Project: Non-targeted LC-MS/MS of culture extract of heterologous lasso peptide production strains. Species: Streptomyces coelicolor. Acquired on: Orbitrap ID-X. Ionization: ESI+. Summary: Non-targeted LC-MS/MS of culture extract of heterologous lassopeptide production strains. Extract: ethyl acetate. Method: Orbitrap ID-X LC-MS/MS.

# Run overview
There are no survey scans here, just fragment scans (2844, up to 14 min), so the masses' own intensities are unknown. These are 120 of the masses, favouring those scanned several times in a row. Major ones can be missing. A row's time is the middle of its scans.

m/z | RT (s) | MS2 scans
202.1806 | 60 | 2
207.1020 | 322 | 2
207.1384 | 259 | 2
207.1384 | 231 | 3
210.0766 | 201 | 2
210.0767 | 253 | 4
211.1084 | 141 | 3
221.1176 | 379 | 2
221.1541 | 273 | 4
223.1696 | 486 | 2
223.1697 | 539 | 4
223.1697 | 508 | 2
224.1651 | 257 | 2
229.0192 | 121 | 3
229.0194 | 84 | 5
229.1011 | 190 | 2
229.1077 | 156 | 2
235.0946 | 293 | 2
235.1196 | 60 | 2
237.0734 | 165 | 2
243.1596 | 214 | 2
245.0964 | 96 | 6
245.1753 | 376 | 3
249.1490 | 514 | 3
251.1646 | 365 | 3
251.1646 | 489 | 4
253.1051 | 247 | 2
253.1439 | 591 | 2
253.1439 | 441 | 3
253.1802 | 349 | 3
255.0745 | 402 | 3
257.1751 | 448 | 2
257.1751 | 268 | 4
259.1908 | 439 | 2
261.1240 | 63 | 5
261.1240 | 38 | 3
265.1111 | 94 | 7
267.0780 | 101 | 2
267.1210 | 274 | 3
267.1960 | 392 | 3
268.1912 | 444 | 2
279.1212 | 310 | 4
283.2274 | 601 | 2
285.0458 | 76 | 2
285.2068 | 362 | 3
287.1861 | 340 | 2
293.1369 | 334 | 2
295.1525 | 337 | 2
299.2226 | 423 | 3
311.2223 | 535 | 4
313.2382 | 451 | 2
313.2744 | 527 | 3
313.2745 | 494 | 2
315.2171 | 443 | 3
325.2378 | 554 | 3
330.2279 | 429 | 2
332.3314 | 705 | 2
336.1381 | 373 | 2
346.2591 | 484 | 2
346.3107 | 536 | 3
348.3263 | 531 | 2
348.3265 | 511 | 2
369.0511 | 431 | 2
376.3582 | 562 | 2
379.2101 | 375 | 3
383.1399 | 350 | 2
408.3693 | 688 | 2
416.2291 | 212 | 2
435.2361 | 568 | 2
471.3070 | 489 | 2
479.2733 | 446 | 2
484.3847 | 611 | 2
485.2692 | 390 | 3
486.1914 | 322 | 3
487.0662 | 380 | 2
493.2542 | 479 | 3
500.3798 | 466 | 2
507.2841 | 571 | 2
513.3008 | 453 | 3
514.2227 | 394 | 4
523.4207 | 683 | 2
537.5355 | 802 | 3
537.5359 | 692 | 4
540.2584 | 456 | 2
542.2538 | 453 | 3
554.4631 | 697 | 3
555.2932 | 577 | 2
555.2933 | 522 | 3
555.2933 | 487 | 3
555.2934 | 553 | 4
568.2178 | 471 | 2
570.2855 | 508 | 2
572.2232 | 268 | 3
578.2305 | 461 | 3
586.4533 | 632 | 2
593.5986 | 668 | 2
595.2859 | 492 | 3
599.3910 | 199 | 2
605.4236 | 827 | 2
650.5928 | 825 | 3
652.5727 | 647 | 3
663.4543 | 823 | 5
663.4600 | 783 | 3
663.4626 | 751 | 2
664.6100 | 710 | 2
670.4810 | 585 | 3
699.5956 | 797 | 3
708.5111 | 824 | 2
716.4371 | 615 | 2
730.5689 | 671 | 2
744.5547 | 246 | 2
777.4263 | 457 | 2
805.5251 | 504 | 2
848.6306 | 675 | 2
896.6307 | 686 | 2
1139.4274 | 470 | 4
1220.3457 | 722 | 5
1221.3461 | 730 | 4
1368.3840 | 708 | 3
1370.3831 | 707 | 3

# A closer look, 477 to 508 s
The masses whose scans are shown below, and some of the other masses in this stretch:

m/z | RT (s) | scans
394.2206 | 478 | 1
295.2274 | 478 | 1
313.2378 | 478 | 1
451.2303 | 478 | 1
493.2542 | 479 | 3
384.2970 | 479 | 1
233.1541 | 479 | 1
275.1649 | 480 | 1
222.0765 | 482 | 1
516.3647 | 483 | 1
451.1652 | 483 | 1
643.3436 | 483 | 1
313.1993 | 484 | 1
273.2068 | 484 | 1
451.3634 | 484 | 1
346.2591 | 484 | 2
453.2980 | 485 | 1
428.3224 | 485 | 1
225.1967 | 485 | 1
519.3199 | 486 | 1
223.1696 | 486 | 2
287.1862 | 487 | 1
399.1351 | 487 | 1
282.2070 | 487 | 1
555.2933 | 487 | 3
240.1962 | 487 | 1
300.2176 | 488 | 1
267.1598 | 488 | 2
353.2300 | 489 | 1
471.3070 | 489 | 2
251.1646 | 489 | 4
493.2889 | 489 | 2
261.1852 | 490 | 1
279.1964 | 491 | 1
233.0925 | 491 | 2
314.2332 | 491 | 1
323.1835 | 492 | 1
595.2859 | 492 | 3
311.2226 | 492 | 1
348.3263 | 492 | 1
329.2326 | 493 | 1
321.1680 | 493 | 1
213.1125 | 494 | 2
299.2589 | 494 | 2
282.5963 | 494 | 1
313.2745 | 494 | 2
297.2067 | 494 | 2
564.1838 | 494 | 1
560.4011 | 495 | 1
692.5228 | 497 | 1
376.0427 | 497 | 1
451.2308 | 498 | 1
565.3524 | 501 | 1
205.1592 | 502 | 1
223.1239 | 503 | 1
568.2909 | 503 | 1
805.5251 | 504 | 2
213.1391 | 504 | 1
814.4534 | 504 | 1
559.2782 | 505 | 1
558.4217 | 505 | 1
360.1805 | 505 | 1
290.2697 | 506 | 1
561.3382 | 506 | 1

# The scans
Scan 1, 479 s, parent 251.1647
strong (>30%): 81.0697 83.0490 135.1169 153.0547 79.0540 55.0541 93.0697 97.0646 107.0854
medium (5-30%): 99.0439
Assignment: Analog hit: Dihydrojasmonic Acid | CCCCCC1C(=O)CCC1CC(=O)O | [M+H-H2O]+ | delta +56.0262 | +C3H4O. That gives C15H23O3+. The scaffold is a hypothesis.
Peak formulas, by exact mass: 135.1169: C10H15+ | 107.0854: C8H11+ | 97.0646: C6H9O+ | 93.0697: C7H9+ | 83.0490: C5H7O+ | 81.0697: C6H9+ | 79.0540: C6H7+ | 55.0541: C4H7+

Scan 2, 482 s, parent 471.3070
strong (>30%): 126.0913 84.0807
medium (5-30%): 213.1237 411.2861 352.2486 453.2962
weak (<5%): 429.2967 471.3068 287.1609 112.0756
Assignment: Ion formula probably C24H43N2O7+. Estimated probability 0.68. Class: Carboxylic acids and derivatives.
Peak formulas, by exact mass: 471.3068: C24H43N2O7+ (precursor) | 453.2962: C24H41N2O6+ | 429.2967: C22H41N2O6+ | 411.2861: C22H39N2O5+ | 352.2486: C20H34NO4+ | 213.1237: C10H17N2O3+ | 126.0913: C7H12NO+ | 84.0807: C5H10N+

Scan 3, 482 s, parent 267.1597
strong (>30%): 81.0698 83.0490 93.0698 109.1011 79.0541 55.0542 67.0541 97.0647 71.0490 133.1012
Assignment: Likely formula C15H22O4 ([M+H]+, ion C15H23O4+). Estimated probability 0.71.
Peak formulas, by exact mass: 133.1012: C10H13+ | 109.1011: C8H13+ | 97.0647: C6H9O+ | 93.0698: C7H9+ | 83.0490: C5H7O+ | 81.0698: C6H9+ | 79.0541: C6H7+ | 71.0490: C4H7O+ | 67.0541: C5H7+ | 55.0542: C4H7+

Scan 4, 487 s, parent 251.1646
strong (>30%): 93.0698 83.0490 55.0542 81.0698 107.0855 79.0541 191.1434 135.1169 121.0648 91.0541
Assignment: Level 3: related to the [M+H-H2O]+ ion of 2-(6-hydroxy-6-methyloctyl)-2H-furan-5-one, CCC(C)(O)CCCCCC1C=CC(=O)O1, with +C2H2O (+42.0106 Da). Ion formula C15H23O3+. Probably an acetyl group added; the site is not known. Treat the relationship as a lead only.
Peak formulas, by exact mass: 191.1434: C13H19O+ | 135.1169: C10H15+ | 121.0648: C8H9O+ | 107.0855: C8H11+ | 93.0698: C7H9+ | 91.0541: C7H7+ | 83.0490: C5H7O+ | 81.0698: C6H9+ | 79.0541: C6H7+ | 55.0542: C4H7+

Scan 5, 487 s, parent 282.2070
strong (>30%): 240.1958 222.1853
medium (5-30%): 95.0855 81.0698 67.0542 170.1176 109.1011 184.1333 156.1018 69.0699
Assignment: Likely formula C16H27NO3 ([M+H]+, ion C16H28NO3+). Estimated probability 0.72.
Peak formulas, by exact mass: 240.1958: C14H26NO2+ | 222.1853: C14H24NO+ | 184.1333: C10H18NO2+ | 170.1176: C9H16NO2+ | 156.1018: C8H14NO2+ | 109.1011: C8H13+ | 95.0855: C7H11+ | 81.0698: C6H9+ | 69.0699: C5H9+ | 67.0542: C5H7+

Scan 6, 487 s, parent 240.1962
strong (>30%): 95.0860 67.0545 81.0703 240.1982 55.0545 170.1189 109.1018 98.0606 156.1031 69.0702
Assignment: Ranked ion formulas (unconfirmed): C14H26NO2+, score 0.58. If right, neutral C14H25NO2, [M+H]+. Under C14H26NO2+: assigned product ions: 109.1018 C8H13+, 98.0606 C5H8NO+, 95.0860 C7H11+, 81.0703 C6H9+, 69.0702 C5H9+, 67.0545 C5H7+, 55.0545 C4H7+. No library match.

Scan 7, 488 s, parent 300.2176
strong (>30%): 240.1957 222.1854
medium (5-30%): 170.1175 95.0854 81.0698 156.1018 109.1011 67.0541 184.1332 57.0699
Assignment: Likely formula C16H29NO4 ([M+H]+, ion C16H30NO4+). Estimated probability 0.84.
Peak formulas, by exact mass: 240.1957: C14H26NO2+ | 222.1854: C14H24NO+ | 184.1332: C10H18NO2+ | 170.1175: C9H16NO2+ | 156.1018: C8H14NO2+ | 109.1011: C8H13+ | 95.0854: C7H11+ | 81.0698: C6H9+ | 67.0541: C5H7+ | 57.0699: C4H9+

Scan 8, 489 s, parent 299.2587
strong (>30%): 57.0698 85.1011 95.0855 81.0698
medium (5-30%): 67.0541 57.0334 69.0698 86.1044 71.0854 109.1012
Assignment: Composition C18H35O3+; not identified further. Estimated probability 1.00. Class: Glycerolipids.
Peak formulas, by exact mass: 109.1012: C8H13+ | 95.0855: C7H11+ | 85.1011: C6H13+ | 81.0698: C6H9+ | 71.0854: C5H11+ | 69.0698: C5H9+ | 67.0541: C5H7+ | 57.0698: C4H9+ | 57.0334: C3H5O+

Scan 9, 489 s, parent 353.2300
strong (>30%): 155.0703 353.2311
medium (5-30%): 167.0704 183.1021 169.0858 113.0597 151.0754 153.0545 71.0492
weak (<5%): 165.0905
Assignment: Low-mass fragments fit 153.0545 C8H9O3+, 113.0597 C6H9O2+, 71.0492 C4H7O+. No formula scored well. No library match.

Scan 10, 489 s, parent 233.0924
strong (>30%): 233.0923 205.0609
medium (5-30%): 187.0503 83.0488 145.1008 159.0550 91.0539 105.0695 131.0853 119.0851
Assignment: Composition C12H13N2O3+; not identified further. Estimated probability 1.00.
Peak formulas, by exact mass: 233.0923: C12H13N2O3+ (precursor) | 205.0609: C10H9N2O3+ | 187.0503: C10H7N2O2+ | 159.0550: C9H7N2O+ | 145.1008: C11H13+ | 131.0853: C10H11+ | 119.0851: C9H11+ | 105.0695: C8H9+ | 91.0539: C7H7+ | 83.0488: C5H7O+

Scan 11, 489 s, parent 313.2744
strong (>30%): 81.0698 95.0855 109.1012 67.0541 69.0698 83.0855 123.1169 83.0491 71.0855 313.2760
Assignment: Composition C19H37O3+; not identified further. Estimated probability 1.00.
Peak formulas, by exact mass: 313.2760: C19H37O3+ (precursor) | 123.1169: C9H15+ | 109.1012: C8H13+ | 95.0855: C7H11+ | 83.0855: C6H11+ | 83.0491: C5H7O+ | 81.0698: C6H9+ | 71.0855: C5H11+ | 69.0698: C5H9+ | 67.0541: C5H7+

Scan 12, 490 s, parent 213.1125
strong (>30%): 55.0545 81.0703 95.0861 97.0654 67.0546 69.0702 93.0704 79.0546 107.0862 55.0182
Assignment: Composition C11H17O4+; not identified further. Estimated probability 1.00.
Peak formulas, by exact mass: 107.0862: C8H11+ | 97.0654: C6H9O+ | 95.0861: C7H11+ | 93.0704: C7H9+ | 81.0703: C6H9+ | 79.0546: C6H7+ | 69.0702: C5H9+ | 67.0546: C5H7+ | 55.0545: C4H7+ | 55.0182: C3H3O+

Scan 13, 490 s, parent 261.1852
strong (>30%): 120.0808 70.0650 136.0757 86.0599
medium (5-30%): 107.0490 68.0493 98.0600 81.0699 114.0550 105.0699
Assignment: Low-mass fragments fit 107.0490 C7H7O+, 105.0699 C8H9+, 81.0699 C6H9+, 70.0650 C4H8N+, 68.0493 C4H6N+. No formula scored well. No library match.

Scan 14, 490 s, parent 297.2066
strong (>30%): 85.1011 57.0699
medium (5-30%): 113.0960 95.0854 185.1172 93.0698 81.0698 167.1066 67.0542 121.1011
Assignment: Composition C17H29O4+; not identified further. Estimated probability 0.99.
Peak formulas, by exact mass: 185.1172: C10H17O3+ | 167.1066: C10H15O2+ | 121.1011: C9H13+ | 113.0960: C7H13O+ | 95.0854: C7H11+ | 93.0698: C7H9+ | 85.1011: C6H13+ | 81.0698: C6H9+ | 67.0542: C5H7+ | 57.0699: C4H9+

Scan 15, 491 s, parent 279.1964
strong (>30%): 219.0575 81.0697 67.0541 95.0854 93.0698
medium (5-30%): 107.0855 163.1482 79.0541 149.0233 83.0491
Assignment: Composition C17H27O3+; not identified further. Estimated probability 0.99.
Peak formulas, by exact mass: 163.1482: C12H19+ | 107.0855: C8H11+ | 95.0854: C7H11+ | 93.0698: C7H9+ | 83.0491: C5H7O+ | 81.0697: C6H9+ | 79.0541: C6H7+ | 67.0541: C5H7+

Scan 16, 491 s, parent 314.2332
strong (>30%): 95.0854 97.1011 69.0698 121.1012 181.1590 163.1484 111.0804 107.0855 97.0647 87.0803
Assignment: Composition C17H32NO4+; not identified further. Estimated probability 0.93.
Peak formulas, by exact mass: 181.1590: C12H21O+ | 163.1484: C12H19+ | 121.1012: C9H13+ | 111.0804: C7H11O+ | 107.0855: C8H11+ | 97.1011: C7H13+ | 97.0647: C6H9O+ | 95.0854: C7H11+ | 87.0803: C5H11O+ | 69.0698: C5H9+

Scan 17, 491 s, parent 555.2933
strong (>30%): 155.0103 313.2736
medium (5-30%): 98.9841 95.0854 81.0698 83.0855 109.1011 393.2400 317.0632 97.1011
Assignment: Probably LPI 16:0, C25H49O12P, as [M+H-H2O]+. Estimated probability 0.83.
Peak formulas, by exact mass: 393.2400: C19H38O6P+ | 317.0632: C9H18O10P+ | 313.2736: C19H37O3+ | 155.0103: C3H8O5P+ | 109.1011: C8H13+ | 98.9841: H4O4P+ | 97.1011: C7H13+ | 95.0854: C7H11+ | 83.0855: C6H11+ | 81.0698: C6H9+

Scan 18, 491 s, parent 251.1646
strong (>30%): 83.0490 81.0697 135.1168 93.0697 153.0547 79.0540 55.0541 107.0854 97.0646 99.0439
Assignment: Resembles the [M+H-H2O]+ spectrum of Dihydrojasmonic Acid (CCCCCC1C(=O)CCC1CC(=O)O, m/z 195.1380); the precursor differs by +C3H4O. Ion formula C15H23O3+. The link is tentative.
Peak formulas, by exact mass: 135.1168: C10H15+ | 107.0854: C8H11+ | 97.0646: C6H9O+ | 93.0697: C7H9+ | 83.0490: C5H7O+ | 81.0697: C6H9+ | 79.0540: C6H7+ | 55.0541: C4H7+

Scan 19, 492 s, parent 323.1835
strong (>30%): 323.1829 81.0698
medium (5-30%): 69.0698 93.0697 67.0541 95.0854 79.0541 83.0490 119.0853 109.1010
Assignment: Low-mass fragments fit 119.0853 C9H11+, 109.1010 C8H13+, 95.0854 C7H11+, 93.0697 C7H9+, 83.0490 C5H7O+, 81.0698 C6H9+, 79.0541 C6H7+, 69.0698 C5H9+, 67.0541 C5H7+. Ranked ion formulas (unconfirmed): C16H28NaO5+, score 0.11. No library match.

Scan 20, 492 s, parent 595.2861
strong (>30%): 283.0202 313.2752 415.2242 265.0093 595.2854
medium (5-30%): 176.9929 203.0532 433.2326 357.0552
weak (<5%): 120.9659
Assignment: Probably LPI 16:0, C25H49O12P, as [M+Na]+.

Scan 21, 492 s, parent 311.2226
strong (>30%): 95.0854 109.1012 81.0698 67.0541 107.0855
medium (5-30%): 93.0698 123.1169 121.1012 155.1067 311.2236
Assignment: Composition C18H31O4+; not identified further. Estimated probability 1.00. Class: Fatty Acyls.
Peak formulas, by exact mass: 311.2236: C18H31O4+ (precursor) | 155.1067: C9H15O2+ | 123.1169: C9H15+ | 121.1012: C9H13+ | 109.1012: C8H13+ | 107.0855: C8H11+ | 95.0854: C7H11+ | 93.0698: C7H9+ | 81.0698: C6H9+ | 67.0541: C5H7+

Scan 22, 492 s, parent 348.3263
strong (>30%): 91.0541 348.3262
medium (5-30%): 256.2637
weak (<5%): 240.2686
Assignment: Likely formula C23H42NO ([M]+, ion C23H42NO+). Estimated probability 0.90.
Candidates for C23H42NO [M]+, with the chance of each: 0.16 CCCCCCCCCCCCC(O)C[N+](C)(C)Cc1ccccc1 (in silico) | 0.84 other
Peak formulas, by exact mass: 348.3262: C23H42NO+ (precursor) | 256.2637: C16H34NO+ | 91.0541: C7H7+

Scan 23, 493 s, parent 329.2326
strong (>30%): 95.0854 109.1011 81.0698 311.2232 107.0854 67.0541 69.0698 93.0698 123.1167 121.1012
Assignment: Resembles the [M+H]+ spectrum of FA 18:2;O (m/z 297.2424); the precursor differs by +O2. So [M+H]+ of C18H32O5. The link is tentative.
Peak formulas, by exact mass: 123.1167: C9H15+ | 121.1012: C9H13+ | 109.1011: C8H13+ | 107.0854: C8H11+ | 95.0854: C7H11+ | 93.0698: C7H9+ | 81.0698: C6H9+ | 69.0698: C5H9+ | 67.0541: C5H7+

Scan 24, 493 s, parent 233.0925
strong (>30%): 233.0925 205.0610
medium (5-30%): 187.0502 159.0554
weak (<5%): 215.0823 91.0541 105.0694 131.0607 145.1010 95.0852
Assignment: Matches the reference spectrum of nalidixic acid. Formula C12H12N2O3, ion [M+H]+, structure CCn1cc(C(=O)O)c(=O)c2ccc(C)nc21.
Peak formulas, by exact mass: 233.0925: C12H13N2O3+ (precursor) | 215.0823: C12H11N2O2+ | 205.0610: C10H9N2O3+ | 187.0502: C10H7N2O2+ | 159.0554: C9H7N2O+ | 131.0607: C8H7N2+

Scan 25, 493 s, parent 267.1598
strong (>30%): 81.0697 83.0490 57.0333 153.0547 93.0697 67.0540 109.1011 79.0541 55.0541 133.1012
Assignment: Level 3: related to the [M+H]+ ion of Jasmonic acid, CCC=CCC1C(=O)CCC1CC(=O)O, with +C3H4O (+56.0262 Da). Likely C15H22O4, observed as [M+H]+. Treat the relationship as a lead only.
Peak formulas, by exact mass: 133.1012: C10H13+ | 109.1011: C8H13+ | 93.0697: C7H9+ | 83.0490: C5H7O+ | 81.0697: C6H9+ | 79.0541: C6H7+ | 67.0540: C5H7+ | 57.0333: C3H5O+ | 55.0541: C4H7+

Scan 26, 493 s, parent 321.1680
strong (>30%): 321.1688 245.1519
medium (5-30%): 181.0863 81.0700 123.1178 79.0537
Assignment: Likely formula C16H26O5 ([M+Na]+, ion C16H26NaO5+). Estimated probability 0.73.
Peak formulas, by exact mass: 321.1688: C16H26NaO5+ (precursor) | 245.1519: C14H22NaO2+ | 181.0863: C10H13O3+ | 81.0700: C6H9+ | 79.0537: C6H7+

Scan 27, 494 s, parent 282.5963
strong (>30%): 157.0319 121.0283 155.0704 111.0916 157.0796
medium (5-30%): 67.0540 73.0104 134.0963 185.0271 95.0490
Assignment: Low-mass fragments fit 67.0540 C5H7+. No formula scored well. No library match.

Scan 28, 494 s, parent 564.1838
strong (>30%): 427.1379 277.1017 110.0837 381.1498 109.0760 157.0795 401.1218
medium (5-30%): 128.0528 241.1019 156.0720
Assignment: Low-mass fragments fit 109.0760 C6H9N2+. Ranked ion formulas (unconfirmed): C26H34N3O7S2+, score 0.10. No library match.

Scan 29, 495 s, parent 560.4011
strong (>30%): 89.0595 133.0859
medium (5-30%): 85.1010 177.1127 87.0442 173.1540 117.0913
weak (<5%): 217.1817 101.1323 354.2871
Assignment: Tentatively CCCCCCOCCOCCOCCOCCOCCOCCOCCOCCOCCOCCO (C26H54O11, [M+NH4]+). Estimated probability 0.52. Class: Organooxygen compounds.
Candidates for C26H54O11 [M+NH4]+, with the chance of each: 0.52 CCCCCCOCCOCCOCCOCCOCCOCCOCCOCCOCCOCCO | 0.03 CCC(C)CCOCCOCCOCCOCCOCCOCCOCCOCCOCCOCCO (in silico) | 0.45 other
Peak formulas, by exact mass: 177.1127: C8H17O4+ | 173.1540: C10H21O2+ | 133.0859: C6H13O3+ | 117.0913: C6H13O2+ | 89.0595: C4H9O2+ | 87.0442: C4H7O2+ | 85.1010: C6H13+

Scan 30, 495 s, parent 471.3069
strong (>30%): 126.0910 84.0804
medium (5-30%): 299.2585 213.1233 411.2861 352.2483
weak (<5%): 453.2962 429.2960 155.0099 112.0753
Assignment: Ion formula probably C24H43N2O7+. Estimated probability 0.68.
Peak formulas, by exact mass: 453.2962: C24H41N2O6+ | 411.2861: C22H39N2O5+ | 352.2483: C20H34NO4+ | 299.2585: C18H35O3+ | 213.1233: C10H17N2O3+ | 126.0910: C7H12NO+ | 84.0804: C5H10N+

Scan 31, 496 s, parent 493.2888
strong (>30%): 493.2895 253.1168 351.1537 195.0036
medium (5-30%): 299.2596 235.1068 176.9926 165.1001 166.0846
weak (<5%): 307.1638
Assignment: Ion formula probably C24H42N2NaO7+. Another ion of the same compound would help confirm this. Estimated probability 0.51.
Peak formulas, by exact mass: 493.2895: C24H42N2NaO7+ (precursor) | 351.1537: C15H24N2NaO6+ | 299.2596: C21H33N+• | 235.1068: C12H15N2O3+ | 166.0846: C7H13NNaO2+ | 165.1001: C7H14N2NaO+

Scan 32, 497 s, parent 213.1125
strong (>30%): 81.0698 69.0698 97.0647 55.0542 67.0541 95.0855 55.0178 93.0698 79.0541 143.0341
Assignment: Composition C11H17O4+; not identified further. Estimated probability 1.00.
Peak formulas, by exact mass: 143.0341: C6H7O4+ | 97.0647: C6H9O+ | 95.0855: C7H11+ | 93.0698: C7H9+ | 81.0698: C6H9+ | 79.0541: C6H7+ | 69.0698: C5H9+ | 67.0541: C5H7+ | 55.0542: C4H7+ | 55.0178: C3H3O+

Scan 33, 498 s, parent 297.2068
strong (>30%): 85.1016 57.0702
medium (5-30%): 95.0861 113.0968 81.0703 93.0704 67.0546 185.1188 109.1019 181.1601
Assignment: Composition C17H29O4+; not identified further. Estimated probability 0.99.
Peak formulas, by exact mass: 113.0968: C7H13O+ | 109.1019: C8H13+ | 95.0861: C7H11+ | 93.0704: C7H9+ | 85.1016: C6H13+ | 81.0703: C6H9+ | 67.0546: C5H7+ | 57.0702: C4H9+

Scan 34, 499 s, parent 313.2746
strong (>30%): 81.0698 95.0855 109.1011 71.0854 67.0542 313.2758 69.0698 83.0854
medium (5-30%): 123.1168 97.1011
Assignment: Composition C19H37O3+; not identified further. Estimated probability 1.00. Class: Glycerolipids.
Peak formulas, by exact mass: 313.2758: C19H37O3+ (precursor) | 123.1168: C9H15+ | 109.1011: C8H13+ | 97.1011: C7H13+ | 95.0855: C7H11+ | 83.0854: C6H11+ | 81.0698: C6H9+ | 71.0854: C5H11+ | 69.0698: C5H9+ | 67.0542: C5H7+

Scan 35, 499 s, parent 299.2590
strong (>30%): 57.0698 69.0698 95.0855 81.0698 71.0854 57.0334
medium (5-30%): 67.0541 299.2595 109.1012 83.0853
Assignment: Composition C18H35O3+; not identified further. Estimated probability 1.00. Class: Glycerolipids.
Peak formulas, by exact mass: 299.2595: C18H35O3+ (precursor) | 109.1012: C8H13+ | 95.0855: C7H11+ | 83.0853: C6H11+ | 81.0698: C6H9+ | 71.0854: C5H11+ | 69.0698: C5H9+ | 67.0541: C5H7+ | 57.0698: C4H9+ | 57.0334: C3H5O+

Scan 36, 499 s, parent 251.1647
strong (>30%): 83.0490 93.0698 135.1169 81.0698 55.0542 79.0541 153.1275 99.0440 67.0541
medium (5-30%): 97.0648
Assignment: Level 3: related to the [M+H-H2O]+ ion of Dihydrojasmonic Acid, CCCCCC1C(=O)CCC1CC(=O)O, with +C3H4O (+56.0262 Da). That gives C15H23O3+. The scaffold is a hypothesis.
Peak formulas, by exact mass: 153.1275: C10H17O+ | 135.1169: C10H15+ | 97.0648: C6H9O+ | 93.0698: C7H9+ | 83.0490: C5H7O+ | 81.0698: C6H9+ | 79.0541: C6H7+ | 67.0541: C5H7+ | 55.0542: C4H7+

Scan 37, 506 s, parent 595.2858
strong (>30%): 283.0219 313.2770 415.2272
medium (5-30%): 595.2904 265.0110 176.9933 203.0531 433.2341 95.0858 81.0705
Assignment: Probably LPI 16:0, C25H49O12P, as [M+Na]+. Estimated probability 0.83.
Peak formulas, by exact mass: 595.2904: C25H49NaO12P+ (precursor) | 433.2341: C21H38O7P+ | 203.0531: C6H12NaO6+ | 95.0858: C7H11+ | 81.0705: C6H9+

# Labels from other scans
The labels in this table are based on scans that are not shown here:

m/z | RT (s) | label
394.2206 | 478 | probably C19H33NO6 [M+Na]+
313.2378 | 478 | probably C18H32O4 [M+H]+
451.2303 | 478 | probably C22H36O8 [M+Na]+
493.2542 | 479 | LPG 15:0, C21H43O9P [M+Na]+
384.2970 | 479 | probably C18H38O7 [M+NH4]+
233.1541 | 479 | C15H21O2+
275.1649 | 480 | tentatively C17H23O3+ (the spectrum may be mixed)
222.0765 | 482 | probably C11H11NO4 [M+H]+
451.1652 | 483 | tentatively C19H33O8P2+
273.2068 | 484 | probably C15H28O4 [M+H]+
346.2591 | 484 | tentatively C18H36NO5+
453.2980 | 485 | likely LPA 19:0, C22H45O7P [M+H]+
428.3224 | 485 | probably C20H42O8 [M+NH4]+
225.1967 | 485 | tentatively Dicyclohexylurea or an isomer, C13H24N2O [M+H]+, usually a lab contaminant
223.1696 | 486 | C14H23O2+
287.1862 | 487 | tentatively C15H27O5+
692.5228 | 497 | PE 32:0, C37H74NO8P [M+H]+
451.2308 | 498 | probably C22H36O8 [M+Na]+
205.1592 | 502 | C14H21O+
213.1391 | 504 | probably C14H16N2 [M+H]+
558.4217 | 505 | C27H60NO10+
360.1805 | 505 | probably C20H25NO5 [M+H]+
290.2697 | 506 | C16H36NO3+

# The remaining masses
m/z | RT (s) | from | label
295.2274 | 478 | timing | probably [M+H-H2O]+ of the molecule that gives 313.2378 (C18H32O4)
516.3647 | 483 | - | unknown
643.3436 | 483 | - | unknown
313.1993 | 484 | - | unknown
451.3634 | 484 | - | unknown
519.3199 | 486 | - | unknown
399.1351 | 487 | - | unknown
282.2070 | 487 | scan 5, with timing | probably [M+H-H2O]+ of the molecule that gives 300.2176 (C16H29NO4)
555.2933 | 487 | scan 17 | likely LPI 16:0, C25H49O12P [M+H-H2O]+
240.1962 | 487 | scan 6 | unknown
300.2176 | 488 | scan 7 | probably C16H29NO4 [M+H]+
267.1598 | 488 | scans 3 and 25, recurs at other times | probably C15H22O4 [M+H]+ (perhaps background, or a peak's tail)
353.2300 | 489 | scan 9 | unknown
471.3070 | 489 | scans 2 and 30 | tentatively C24H43N2O7+
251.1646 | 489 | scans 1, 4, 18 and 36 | C15H23O3+
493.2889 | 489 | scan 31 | tentatively C24H42N2NaO7+
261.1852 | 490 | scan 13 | unknown
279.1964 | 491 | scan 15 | C17H27O3+
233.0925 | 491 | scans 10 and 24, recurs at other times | putatively nalidixic acid, C12H12N2O3 [M+H]+ (perhaps background, or a peak's tail)
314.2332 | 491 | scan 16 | C17H32NO4+
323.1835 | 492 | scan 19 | unknown
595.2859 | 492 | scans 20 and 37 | likely LPI 16:0, C25H49O12P [M+Na]+
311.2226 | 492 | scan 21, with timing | probably [M+H-H2O]+ of the molecule that gives 329.2326 (C18H32O5)
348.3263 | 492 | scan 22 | probably C23H42NO [M]+
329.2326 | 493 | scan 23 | probably C18H32O5 [M+H]+
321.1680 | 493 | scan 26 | probably C16H26O5 [M+Na]+
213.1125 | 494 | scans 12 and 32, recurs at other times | C11H17O4+ (perhaps background, or a peak's tail)
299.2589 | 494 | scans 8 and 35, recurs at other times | C18H35O3+ (perhaps background, or a peak's tail)
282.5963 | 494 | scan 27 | unknown
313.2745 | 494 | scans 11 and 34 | C19H37O3+
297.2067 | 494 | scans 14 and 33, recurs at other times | C17H29O4+ (perhaps background, or a peak's tail)
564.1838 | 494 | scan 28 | unknown
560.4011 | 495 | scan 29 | tentatively CCCCCCOCCOCCOCCOCCOCCOCCOCCOCCOCCOCCO, C26H54O11 [M+NH4]+, usually a lab contaminant
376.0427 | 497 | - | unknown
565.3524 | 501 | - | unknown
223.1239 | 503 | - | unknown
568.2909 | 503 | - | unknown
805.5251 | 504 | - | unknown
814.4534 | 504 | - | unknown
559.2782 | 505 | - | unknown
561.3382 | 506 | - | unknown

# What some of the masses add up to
- At 478 s, 2 masses probably come from one molecule, C18H32O4: 313.2378 [M+H]+ and 295.2274 [M+H-H2O]+.
- At 488 s, 2 masses probably come from one molecule, C16H29NO4: 300.2176 [M+H]+ and 282.2070 [M+H-H2O]+.
- At 493 s, 2 masses probably come from one molecule, C18H32O5: 329.2326 [M+H]+ and 311.2226 [M+H-H2O]+.